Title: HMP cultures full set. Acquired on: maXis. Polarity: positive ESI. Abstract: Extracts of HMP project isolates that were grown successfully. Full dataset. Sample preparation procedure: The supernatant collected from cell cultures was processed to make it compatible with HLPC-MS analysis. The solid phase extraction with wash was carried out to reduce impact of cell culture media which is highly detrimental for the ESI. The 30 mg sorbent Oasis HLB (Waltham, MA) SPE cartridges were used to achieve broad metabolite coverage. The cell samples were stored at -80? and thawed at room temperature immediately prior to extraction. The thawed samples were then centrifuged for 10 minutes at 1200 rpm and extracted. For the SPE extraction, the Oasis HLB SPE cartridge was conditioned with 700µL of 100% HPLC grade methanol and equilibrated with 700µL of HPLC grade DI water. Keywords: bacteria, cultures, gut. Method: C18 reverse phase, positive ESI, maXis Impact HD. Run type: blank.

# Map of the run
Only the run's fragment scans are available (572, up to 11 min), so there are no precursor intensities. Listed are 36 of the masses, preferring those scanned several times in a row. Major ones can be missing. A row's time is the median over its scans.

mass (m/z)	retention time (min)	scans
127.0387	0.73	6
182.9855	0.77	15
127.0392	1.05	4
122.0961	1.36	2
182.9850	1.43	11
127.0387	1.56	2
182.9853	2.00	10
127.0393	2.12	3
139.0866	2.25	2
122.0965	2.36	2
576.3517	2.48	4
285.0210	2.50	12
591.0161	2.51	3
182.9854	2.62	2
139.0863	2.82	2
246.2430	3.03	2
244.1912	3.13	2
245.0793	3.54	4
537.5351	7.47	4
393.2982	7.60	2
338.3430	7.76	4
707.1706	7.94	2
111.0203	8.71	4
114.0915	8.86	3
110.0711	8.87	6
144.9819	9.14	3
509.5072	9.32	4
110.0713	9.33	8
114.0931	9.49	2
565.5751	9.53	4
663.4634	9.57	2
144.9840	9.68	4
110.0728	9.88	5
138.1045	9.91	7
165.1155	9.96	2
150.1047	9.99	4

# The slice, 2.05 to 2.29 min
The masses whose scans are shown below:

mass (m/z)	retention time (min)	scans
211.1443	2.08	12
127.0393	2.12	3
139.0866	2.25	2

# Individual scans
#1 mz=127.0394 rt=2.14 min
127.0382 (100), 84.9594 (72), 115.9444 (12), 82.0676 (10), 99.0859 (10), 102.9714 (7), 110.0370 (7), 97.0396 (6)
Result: Ion formula probably C6H7O3+. A better scan would help confirm this.

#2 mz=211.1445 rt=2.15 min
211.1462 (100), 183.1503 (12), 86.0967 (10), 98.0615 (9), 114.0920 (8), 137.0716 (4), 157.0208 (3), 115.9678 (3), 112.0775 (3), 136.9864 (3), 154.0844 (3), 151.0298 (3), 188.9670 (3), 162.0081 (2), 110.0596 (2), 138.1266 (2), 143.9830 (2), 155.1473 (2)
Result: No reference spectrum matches. No confident formula. Neutral losses: CO to 183.1503. By mass alone: 114.0920 C6H12NO+, 86.0967 C5H12N+.

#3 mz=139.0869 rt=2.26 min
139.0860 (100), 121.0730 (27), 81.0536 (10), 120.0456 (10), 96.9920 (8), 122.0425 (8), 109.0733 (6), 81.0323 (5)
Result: The ion is C7H11N2O+. A better scan would help confirm this.

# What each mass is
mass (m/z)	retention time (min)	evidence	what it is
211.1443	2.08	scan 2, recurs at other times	unknown (perhaps background, or a peak's tail)
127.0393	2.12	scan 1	tentatively C6H7O3+
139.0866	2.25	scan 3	probably C7H11N2O+